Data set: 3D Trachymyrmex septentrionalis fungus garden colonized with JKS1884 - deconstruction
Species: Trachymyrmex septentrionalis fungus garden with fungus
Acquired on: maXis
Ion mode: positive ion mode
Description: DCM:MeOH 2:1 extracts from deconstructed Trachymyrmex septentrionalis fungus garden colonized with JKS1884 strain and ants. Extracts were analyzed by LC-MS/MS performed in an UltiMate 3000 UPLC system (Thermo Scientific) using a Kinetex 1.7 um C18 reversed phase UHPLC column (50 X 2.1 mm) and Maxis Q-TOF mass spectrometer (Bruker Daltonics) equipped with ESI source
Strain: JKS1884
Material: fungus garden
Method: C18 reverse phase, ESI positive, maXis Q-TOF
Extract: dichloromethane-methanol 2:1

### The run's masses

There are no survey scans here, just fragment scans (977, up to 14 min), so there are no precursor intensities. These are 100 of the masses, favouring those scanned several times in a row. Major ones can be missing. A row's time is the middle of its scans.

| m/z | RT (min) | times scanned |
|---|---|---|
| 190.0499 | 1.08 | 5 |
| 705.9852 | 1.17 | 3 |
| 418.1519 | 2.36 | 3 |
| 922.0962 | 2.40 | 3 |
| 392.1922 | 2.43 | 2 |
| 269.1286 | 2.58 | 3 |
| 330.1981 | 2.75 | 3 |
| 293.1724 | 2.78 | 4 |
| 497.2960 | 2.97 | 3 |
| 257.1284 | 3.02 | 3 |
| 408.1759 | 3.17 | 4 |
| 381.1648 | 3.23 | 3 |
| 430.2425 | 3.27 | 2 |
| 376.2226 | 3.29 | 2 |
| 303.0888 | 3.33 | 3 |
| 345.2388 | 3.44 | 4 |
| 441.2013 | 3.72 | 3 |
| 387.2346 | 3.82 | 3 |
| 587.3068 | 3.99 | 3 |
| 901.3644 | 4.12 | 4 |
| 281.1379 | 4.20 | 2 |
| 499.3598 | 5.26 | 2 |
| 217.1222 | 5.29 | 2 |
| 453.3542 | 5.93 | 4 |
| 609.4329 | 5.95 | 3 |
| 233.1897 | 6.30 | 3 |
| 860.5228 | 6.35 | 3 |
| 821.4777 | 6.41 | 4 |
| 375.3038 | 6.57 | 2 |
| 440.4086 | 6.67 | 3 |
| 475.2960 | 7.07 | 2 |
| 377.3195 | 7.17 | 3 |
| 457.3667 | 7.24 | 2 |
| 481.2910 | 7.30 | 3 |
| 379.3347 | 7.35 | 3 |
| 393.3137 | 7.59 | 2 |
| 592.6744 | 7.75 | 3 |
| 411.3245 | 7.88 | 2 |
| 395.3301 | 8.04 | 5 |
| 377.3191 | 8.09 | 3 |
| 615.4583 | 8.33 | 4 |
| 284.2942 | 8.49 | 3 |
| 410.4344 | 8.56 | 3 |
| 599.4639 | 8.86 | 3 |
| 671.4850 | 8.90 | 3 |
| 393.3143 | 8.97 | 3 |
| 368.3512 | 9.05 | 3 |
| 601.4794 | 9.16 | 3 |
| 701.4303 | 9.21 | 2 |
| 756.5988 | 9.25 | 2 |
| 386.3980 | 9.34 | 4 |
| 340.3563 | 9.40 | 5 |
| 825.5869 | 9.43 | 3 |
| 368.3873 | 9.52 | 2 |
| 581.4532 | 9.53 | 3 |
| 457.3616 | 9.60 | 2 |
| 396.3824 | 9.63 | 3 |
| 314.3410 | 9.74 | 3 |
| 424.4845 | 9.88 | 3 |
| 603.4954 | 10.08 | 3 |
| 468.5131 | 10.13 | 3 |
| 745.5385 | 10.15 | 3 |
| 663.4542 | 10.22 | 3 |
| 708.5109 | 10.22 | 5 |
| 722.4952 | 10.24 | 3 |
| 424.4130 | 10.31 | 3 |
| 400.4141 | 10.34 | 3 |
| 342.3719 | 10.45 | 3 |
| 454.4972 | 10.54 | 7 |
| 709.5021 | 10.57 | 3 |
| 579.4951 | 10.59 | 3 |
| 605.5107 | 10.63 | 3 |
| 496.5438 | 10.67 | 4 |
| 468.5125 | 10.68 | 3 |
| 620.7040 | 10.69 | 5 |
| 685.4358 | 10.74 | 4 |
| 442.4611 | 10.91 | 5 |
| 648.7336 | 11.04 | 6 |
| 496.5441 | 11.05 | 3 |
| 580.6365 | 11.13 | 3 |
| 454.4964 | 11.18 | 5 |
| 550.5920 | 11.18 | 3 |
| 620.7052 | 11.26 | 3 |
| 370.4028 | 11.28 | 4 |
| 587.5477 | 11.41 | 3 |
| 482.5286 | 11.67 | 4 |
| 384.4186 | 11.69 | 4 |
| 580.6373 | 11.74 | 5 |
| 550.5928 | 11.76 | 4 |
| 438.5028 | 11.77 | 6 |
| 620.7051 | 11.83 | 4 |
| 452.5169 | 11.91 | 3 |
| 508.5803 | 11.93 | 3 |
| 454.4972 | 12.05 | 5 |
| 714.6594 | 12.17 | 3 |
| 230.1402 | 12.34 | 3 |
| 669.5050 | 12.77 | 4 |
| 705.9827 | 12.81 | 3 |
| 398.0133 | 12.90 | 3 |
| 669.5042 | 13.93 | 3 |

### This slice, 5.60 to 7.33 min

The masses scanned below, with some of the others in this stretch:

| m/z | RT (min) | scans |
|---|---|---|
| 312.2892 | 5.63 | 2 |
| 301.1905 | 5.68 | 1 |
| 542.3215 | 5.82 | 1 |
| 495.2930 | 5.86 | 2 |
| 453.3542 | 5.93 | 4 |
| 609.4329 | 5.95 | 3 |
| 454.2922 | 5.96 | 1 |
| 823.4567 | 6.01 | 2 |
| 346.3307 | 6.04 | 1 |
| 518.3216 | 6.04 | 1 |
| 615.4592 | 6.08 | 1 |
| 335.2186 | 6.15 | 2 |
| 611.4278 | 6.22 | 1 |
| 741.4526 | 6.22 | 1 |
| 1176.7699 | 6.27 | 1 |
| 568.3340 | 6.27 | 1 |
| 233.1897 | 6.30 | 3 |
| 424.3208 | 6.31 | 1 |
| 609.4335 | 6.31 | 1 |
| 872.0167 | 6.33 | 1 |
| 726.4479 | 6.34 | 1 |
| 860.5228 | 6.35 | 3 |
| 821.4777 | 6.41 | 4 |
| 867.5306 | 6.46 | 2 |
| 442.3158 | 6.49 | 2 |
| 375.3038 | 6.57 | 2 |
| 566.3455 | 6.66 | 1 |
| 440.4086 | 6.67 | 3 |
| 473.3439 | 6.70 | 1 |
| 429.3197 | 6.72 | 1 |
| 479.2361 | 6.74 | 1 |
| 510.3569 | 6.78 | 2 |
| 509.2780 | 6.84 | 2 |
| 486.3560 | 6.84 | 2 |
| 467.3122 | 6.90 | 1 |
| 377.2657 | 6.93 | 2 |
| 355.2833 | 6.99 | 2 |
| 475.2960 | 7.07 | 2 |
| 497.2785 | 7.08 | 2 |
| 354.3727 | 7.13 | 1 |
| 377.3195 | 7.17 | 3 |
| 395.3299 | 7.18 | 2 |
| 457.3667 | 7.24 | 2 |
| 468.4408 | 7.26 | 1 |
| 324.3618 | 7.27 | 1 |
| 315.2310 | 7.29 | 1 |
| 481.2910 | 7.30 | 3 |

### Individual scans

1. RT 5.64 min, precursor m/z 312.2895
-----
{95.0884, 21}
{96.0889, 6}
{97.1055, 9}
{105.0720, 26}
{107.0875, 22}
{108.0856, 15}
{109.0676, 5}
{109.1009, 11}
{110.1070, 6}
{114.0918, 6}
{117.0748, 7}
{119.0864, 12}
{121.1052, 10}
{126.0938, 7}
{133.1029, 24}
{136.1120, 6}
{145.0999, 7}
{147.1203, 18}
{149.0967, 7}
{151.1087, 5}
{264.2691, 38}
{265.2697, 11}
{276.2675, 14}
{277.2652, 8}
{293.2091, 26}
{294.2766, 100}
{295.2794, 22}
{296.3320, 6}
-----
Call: Composition C19H38NO2+; not identified further. Some main peaks are unassigned, so the spectrum may be mixed.

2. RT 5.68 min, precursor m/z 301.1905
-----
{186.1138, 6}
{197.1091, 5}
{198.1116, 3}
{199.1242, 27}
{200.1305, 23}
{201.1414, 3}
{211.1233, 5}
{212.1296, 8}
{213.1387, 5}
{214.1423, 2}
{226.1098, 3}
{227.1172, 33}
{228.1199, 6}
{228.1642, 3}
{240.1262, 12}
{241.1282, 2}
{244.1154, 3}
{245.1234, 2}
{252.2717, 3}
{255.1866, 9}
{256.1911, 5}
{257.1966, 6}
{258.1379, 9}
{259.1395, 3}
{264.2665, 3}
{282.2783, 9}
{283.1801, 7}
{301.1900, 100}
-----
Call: Ion C18H25N2O2+, likely [M+H]+ of C18H24N2O2; structure open. (p = 0.77).
Peaks: 199.1242 C13H15N2+; 200.1305 C13H16N2+•; 211.1233 C14H15N2+ (loss of C4H10O2); 213.1387 C14H17N2+ (loss of C4H8O2); 227.1172 C14H15N2O+ (loss of C4H10O); 240.1262 C15H16N2O+•; 255.1866 C17H23N2+ (loss of CH2O2); 258.1379 C15H18N2O2+•; 283.1801 C18H23N2O+ (loss of H2O); 301.1900 C18H25N2O2+ precursor

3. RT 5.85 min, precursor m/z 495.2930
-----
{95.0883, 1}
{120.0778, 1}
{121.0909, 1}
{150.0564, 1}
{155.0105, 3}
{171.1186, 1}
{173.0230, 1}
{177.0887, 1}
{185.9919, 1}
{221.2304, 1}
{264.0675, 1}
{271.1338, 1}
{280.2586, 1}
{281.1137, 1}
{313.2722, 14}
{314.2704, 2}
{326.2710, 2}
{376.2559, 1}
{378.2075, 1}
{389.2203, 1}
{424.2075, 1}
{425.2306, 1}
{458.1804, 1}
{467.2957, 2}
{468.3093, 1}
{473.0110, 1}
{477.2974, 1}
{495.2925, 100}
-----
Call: Best ion formula, uncertain: C26H40N4NaO4+. Another ion of the same compound would help confirm this. (p = 0.72).
Peaks: 177.0887 C9H14NaO2+; 264.0675 C16H10NO3+; 271.1338 C17H19O3+; 314.2704 C18H36NO3+; 326.2710 C19H36NO3+; 376.2559 C19H35N3NaO3+; 378.2075 C24H28NO3+; 495.2925 C26H40N4NaO4+ precursor

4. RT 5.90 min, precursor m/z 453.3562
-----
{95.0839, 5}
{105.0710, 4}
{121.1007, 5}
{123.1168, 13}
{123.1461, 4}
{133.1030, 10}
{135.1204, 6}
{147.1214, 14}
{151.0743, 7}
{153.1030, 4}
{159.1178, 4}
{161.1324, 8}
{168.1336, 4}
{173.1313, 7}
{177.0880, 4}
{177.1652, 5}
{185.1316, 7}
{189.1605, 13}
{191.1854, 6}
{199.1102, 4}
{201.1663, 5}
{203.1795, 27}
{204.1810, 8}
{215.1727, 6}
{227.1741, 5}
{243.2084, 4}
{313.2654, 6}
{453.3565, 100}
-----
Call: Best ion formula, uncertain: C27H49O5+.

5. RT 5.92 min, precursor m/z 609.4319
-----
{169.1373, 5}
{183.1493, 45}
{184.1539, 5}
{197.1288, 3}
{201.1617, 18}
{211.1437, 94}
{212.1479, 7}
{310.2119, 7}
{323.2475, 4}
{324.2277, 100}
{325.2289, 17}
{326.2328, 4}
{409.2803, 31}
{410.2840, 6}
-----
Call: Ion C31H57N6O6+, likely [M+H]+ of C31H56N6O6; structure open. (p = 0.82).
Peaks: 183.1493 C10H19N2O+; 211.1437 C11H19N2O2+; 324.2277 C17H30N3O3+; 409.2803 C21H37N4O4+
Chance of each structure for C31H56N6O6 [M+H]+: 0.13 CCC(C)C(NC(=O)C1CCCN1)C(=O)NC(CC(C)C)C(=O)NC(C)(C)C(=O)N1CCCC1C(=O)NC(CO)C(C)C; 0.87 none of these

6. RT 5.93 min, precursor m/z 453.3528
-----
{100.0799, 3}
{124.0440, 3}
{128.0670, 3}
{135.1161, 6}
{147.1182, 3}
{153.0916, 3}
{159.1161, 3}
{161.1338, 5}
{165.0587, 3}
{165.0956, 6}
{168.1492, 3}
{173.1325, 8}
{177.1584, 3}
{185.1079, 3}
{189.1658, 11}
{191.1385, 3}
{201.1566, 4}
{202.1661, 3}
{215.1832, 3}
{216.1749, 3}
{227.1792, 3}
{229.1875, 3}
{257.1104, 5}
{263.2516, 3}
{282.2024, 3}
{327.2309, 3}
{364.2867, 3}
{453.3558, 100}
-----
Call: By mass alone: 173.1325 C13H17+, 168.1492 C9H18N3+.

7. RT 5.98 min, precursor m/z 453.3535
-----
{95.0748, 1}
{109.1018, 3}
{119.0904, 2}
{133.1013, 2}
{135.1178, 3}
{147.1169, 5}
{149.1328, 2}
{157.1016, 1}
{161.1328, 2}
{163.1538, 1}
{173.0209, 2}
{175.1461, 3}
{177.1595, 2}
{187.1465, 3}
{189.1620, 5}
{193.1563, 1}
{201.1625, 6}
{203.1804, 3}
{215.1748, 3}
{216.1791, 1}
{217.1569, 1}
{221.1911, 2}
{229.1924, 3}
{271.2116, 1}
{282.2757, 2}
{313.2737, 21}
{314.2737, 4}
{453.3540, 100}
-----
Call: By mass alone: 161.1328 C12H17+, 157.1016 C12H13+, 149.1328 C11H17+, 147.1169 C11H15+, 135.1178 C10H15+, 133.1013 C10H13+, 109.1018 C8H13+.

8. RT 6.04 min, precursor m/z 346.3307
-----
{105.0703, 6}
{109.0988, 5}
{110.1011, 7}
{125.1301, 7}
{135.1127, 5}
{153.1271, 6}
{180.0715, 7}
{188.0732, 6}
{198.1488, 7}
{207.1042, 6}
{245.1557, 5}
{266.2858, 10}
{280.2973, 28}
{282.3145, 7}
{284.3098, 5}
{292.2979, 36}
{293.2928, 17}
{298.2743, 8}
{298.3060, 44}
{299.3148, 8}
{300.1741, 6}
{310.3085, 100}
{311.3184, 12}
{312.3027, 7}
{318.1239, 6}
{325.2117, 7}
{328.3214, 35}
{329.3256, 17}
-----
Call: Losses from the precursor: H2O to 328.3214. By mass alone: 135.1127 C5H15N2O2+, 105.0703 C8H9+.

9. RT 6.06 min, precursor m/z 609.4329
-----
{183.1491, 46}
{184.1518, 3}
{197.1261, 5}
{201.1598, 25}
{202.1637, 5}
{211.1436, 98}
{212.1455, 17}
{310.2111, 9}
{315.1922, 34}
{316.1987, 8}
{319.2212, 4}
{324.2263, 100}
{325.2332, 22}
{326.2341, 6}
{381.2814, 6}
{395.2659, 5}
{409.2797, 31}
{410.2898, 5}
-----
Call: Ion C31H57N6O6+, likely [M+H]+ of C31H56N6O6; structure open. (p = 0.81).
Peaks: 183.1491 C10H19N2O+; 201.1598 C10H21N2O2+; 211.1436 C11H19N2O2+; 316.1987 C13H26N5O4+; 325.2332 C14H33N2O6+; 381.2814 C15H37N6O5+; 395.2659 C20H35N4O4+; 410.2898 C23H40NO5+
Chance of each structure for C31H56N6O6 [M+H]+: 0.12 CCC(C)C(NC(=O)C1CCCN1)C(=O)NC(CC(C)C)C(=O)NC(C)(C)C(=O)N1CCCC1C(=O)NC(CO)C(C)C; 0.88 none of these

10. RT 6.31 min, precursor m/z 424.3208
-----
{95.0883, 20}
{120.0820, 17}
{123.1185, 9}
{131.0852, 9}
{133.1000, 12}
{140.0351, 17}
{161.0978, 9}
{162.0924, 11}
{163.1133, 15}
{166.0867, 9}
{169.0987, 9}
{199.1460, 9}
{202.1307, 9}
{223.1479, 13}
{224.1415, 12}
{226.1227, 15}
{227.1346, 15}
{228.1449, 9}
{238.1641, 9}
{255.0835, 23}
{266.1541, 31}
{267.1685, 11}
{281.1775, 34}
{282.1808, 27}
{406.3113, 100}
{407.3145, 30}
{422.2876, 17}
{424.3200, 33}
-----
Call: Composition C28H42NO2+; not identified further.

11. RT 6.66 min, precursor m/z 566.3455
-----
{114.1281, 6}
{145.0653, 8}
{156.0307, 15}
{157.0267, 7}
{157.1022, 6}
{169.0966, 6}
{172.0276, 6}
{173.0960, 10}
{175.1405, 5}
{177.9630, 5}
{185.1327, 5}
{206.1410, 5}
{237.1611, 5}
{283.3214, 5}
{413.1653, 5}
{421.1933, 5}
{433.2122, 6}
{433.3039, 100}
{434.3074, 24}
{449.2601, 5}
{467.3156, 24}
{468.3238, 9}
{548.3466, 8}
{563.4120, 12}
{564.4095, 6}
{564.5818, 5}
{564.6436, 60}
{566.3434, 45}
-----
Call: By mass alone: 157.1022 C12H13+, 114.1281 C7H16N+.

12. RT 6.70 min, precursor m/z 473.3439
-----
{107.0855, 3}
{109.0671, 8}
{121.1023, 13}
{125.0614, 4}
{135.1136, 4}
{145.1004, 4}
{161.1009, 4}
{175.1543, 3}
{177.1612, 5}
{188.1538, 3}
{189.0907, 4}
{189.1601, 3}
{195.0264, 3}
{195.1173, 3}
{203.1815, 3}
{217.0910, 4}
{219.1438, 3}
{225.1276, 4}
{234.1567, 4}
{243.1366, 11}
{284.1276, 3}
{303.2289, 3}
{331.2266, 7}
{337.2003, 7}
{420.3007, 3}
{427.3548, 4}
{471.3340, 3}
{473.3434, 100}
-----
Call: By mass alone: 121.1023 C9H13+, 107.0855 C8H11+.

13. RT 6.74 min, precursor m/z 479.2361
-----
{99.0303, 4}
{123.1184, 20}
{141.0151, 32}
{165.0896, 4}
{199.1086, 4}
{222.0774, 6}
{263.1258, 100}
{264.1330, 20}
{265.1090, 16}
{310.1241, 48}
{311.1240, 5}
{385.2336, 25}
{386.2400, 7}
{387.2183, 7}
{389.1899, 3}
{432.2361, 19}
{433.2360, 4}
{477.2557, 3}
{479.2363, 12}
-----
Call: Ion C22H36N2NaO8+, likely [M+Na]+ of C22H36N2O8; structure open. (p = 0.71).
Peaks: 222.0774 C11H12NO4+; 263.1258 C13H20NaO4+; 265.1090 C14H17O5+; 311.1240 C14H19N2O6+; 479.2363 C22H36N2NaO8+ precursor

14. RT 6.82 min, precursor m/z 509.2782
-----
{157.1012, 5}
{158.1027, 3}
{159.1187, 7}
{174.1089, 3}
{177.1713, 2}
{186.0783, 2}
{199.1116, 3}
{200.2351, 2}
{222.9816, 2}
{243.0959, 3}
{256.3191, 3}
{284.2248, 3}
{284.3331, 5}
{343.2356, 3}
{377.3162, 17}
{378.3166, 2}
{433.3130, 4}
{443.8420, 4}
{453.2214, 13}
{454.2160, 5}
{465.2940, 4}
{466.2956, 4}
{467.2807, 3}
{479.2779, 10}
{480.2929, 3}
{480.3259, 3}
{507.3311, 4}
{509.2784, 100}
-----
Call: Best ion formula, uncertain: C29H43NaO4P+. Another ion of the same compound would help confirm this.

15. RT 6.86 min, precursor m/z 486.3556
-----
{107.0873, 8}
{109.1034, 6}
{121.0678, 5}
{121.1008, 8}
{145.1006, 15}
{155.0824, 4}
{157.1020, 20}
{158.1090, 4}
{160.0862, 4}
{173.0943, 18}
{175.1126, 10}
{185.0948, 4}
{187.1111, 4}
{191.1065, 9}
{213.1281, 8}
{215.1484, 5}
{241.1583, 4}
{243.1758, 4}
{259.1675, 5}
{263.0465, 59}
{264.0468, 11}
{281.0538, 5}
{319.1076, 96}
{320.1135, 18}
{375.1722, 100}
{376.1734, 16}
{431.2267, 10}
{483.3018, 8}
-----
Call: By mass alone: 157.1020 C12H13+, 145.1006 C11H13+, 121.1008 C9H13+.

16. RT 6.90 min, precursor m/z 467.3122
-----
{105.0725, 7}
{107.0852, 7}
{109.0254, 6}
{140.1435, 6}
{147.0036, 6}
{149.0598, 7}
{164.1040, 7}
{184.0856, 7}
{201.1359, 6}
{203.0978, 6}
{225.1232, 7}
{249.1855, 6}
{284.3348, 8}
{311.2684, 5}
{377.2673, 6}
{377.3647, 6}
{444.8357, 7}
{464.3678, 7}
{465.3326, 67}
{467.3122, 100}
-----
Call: By mass alone: 140.1435 C9H18N+, 107.0852 C8H11+.

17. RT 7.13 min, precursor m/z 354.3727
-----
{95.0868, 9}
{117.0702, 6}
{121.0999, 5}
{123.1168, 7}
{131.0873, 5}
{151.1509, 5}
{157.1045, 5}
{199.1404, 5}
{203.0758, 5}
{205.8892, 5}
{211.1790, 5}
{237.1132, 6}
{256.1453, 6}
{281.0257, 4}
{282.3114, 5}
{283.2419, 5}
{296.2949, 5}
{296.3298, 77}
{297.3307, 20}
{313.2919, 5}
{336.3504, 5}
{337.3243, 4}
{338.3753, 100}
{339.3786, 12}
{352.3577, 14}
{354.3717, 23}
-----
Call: By mass alone: 123.1168 C9H15+, 117.0702 C9H9+.

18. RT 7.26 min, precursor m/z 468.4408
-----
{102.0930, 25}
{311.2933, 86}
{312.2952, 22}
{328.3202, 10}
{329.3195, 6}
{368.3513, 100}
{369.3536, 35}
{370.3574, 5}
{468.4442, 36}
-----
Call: [M+H]+ of C29H57NO3; a weak lead is CCCCCCCCCCCCCCCCCC(=O)OCCN1C(C)(C)CC(O)CC1(C)C or something close to it. (p = 0.63). Class: Fatty Acyls.
Peaks: 311.2933 C20H39O2+; 328.3202 C20H42NO2+; 368.3513 C23H46NO2+; 468.4442 C29H58NO3+ precursor

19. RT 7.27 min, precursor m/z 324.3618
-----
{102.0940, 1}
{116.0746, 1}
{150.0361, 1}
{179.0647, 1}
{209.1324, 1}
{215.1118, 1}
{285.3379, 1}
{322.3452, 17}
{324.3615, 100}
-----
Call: Best ion formula, uncertain: C22H46N+. A better scan would help confirm this.

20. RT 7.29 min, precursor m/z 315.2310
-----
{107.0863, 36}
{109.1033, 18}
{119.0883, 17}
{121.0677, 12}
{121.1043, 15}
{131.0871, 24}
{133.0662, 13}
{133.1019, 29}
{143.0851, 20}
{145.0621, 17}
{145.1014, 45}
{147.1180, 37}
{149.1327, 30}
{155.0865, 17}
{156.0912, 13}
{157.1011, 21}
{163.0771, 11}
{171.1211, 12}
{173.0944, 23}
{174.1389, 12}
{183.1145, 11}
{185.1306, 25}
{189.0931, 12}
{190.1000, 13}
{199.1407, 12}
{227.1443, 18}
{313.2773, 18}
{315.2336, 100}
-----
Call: Composition C21H31O2+; not identified further.

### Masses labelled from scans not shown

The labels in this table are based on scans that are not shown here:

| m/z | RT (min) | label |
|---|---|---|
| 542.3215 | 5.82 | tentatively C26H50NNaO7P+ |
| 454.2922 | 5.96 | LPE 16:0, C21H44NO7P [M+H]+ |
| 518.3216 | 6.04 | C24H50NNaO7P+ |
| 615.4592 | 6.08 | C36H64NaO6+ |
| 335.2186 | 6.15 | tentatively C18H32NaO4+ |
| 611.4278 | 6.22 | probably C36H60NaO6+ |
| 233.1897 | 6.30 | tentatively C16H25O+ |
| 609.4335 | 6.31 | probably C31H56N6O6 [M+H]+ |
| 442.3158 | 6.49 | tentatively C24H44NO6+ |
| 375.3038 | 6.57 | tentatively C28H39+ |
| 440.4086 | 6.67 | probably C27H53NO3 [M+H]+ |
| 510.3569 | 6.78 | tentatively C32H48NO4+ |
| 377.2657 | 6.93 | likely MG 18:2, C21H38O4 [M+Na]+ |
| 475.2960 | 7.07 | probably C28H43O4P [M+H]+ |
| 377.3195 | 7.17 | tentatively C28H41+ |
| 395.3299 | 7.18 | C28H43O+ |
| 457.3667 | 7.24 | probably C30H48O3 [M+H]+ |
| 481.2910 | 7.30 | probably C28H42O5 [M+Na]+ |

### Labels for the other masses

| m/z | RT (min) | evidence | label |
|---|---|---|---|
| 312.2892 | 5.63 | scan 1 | probably C19H38NO2+ (the spectrum may be mixed) |
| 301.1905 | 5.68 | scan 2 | probably C18H24N2O2 [M+H]+ |
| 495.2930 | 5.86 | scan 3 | tentatively C26H40N4NaO4+ |
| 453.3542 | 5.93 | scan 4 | tentatively C27H49O5+ |
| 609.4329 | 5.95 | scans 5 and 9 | probably C31H56N6O6 [M+H]+ |
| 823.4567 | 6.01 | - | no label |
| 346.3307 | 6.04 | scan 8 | no label |
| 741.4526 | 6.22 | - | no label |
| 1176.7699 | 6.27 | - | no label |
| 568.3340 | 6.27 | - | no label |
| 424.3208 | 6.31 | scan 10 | probably C28H42NO2+ |
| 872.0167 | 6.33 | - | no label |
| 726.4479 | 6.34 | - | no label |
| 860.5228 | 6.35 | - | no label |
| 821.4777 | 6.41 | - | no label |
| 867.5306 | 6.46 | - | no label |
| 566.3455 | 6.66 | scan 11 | no label |
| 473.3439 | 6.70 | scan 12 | no label |
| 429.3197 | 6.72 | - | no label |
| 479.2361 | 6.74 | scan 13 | probably C22H36N2O8 [M+Na]+ |
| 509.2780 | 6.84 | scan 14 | tentatively C29H43NaO4P+ |
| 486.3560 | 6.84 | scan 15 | no label |
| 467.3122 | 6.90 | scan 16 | no label |
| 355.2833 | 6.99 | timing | probably [M+H]+ of the molecule that gives 377.2657 (likely MG 18:2) |
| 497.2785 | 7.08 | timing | probably [M+Na]+ of the molecule that gives 475.2960 (C28H43O4P) |
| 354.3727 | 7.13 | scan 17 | no label |
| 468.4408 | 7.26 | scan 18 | tentatively CCCCCCCCCCCCCCCCCC(=O)OCCN1C(C)(C)CC(O)CC1(C)C or an isomer, C29H57NO3 [M+H]+, usually a lab contaminant |
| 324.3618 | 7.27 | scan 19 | tentatively C22H46N+ |
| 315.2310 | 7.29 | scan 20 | probably C21H31O2+ |

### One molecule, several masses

- At 6.93 min, 2 masses probably come from one molecule, likely MG 18:2 (C21H38O4): 377.2657 [M+Na]+ and 355.2833 [M+H]+.
- At 7.07 min, 2 masses probably come from one molecule, C28H43O4P: 475.2960 [M+H]+ and 497.2785 [M+Na]+.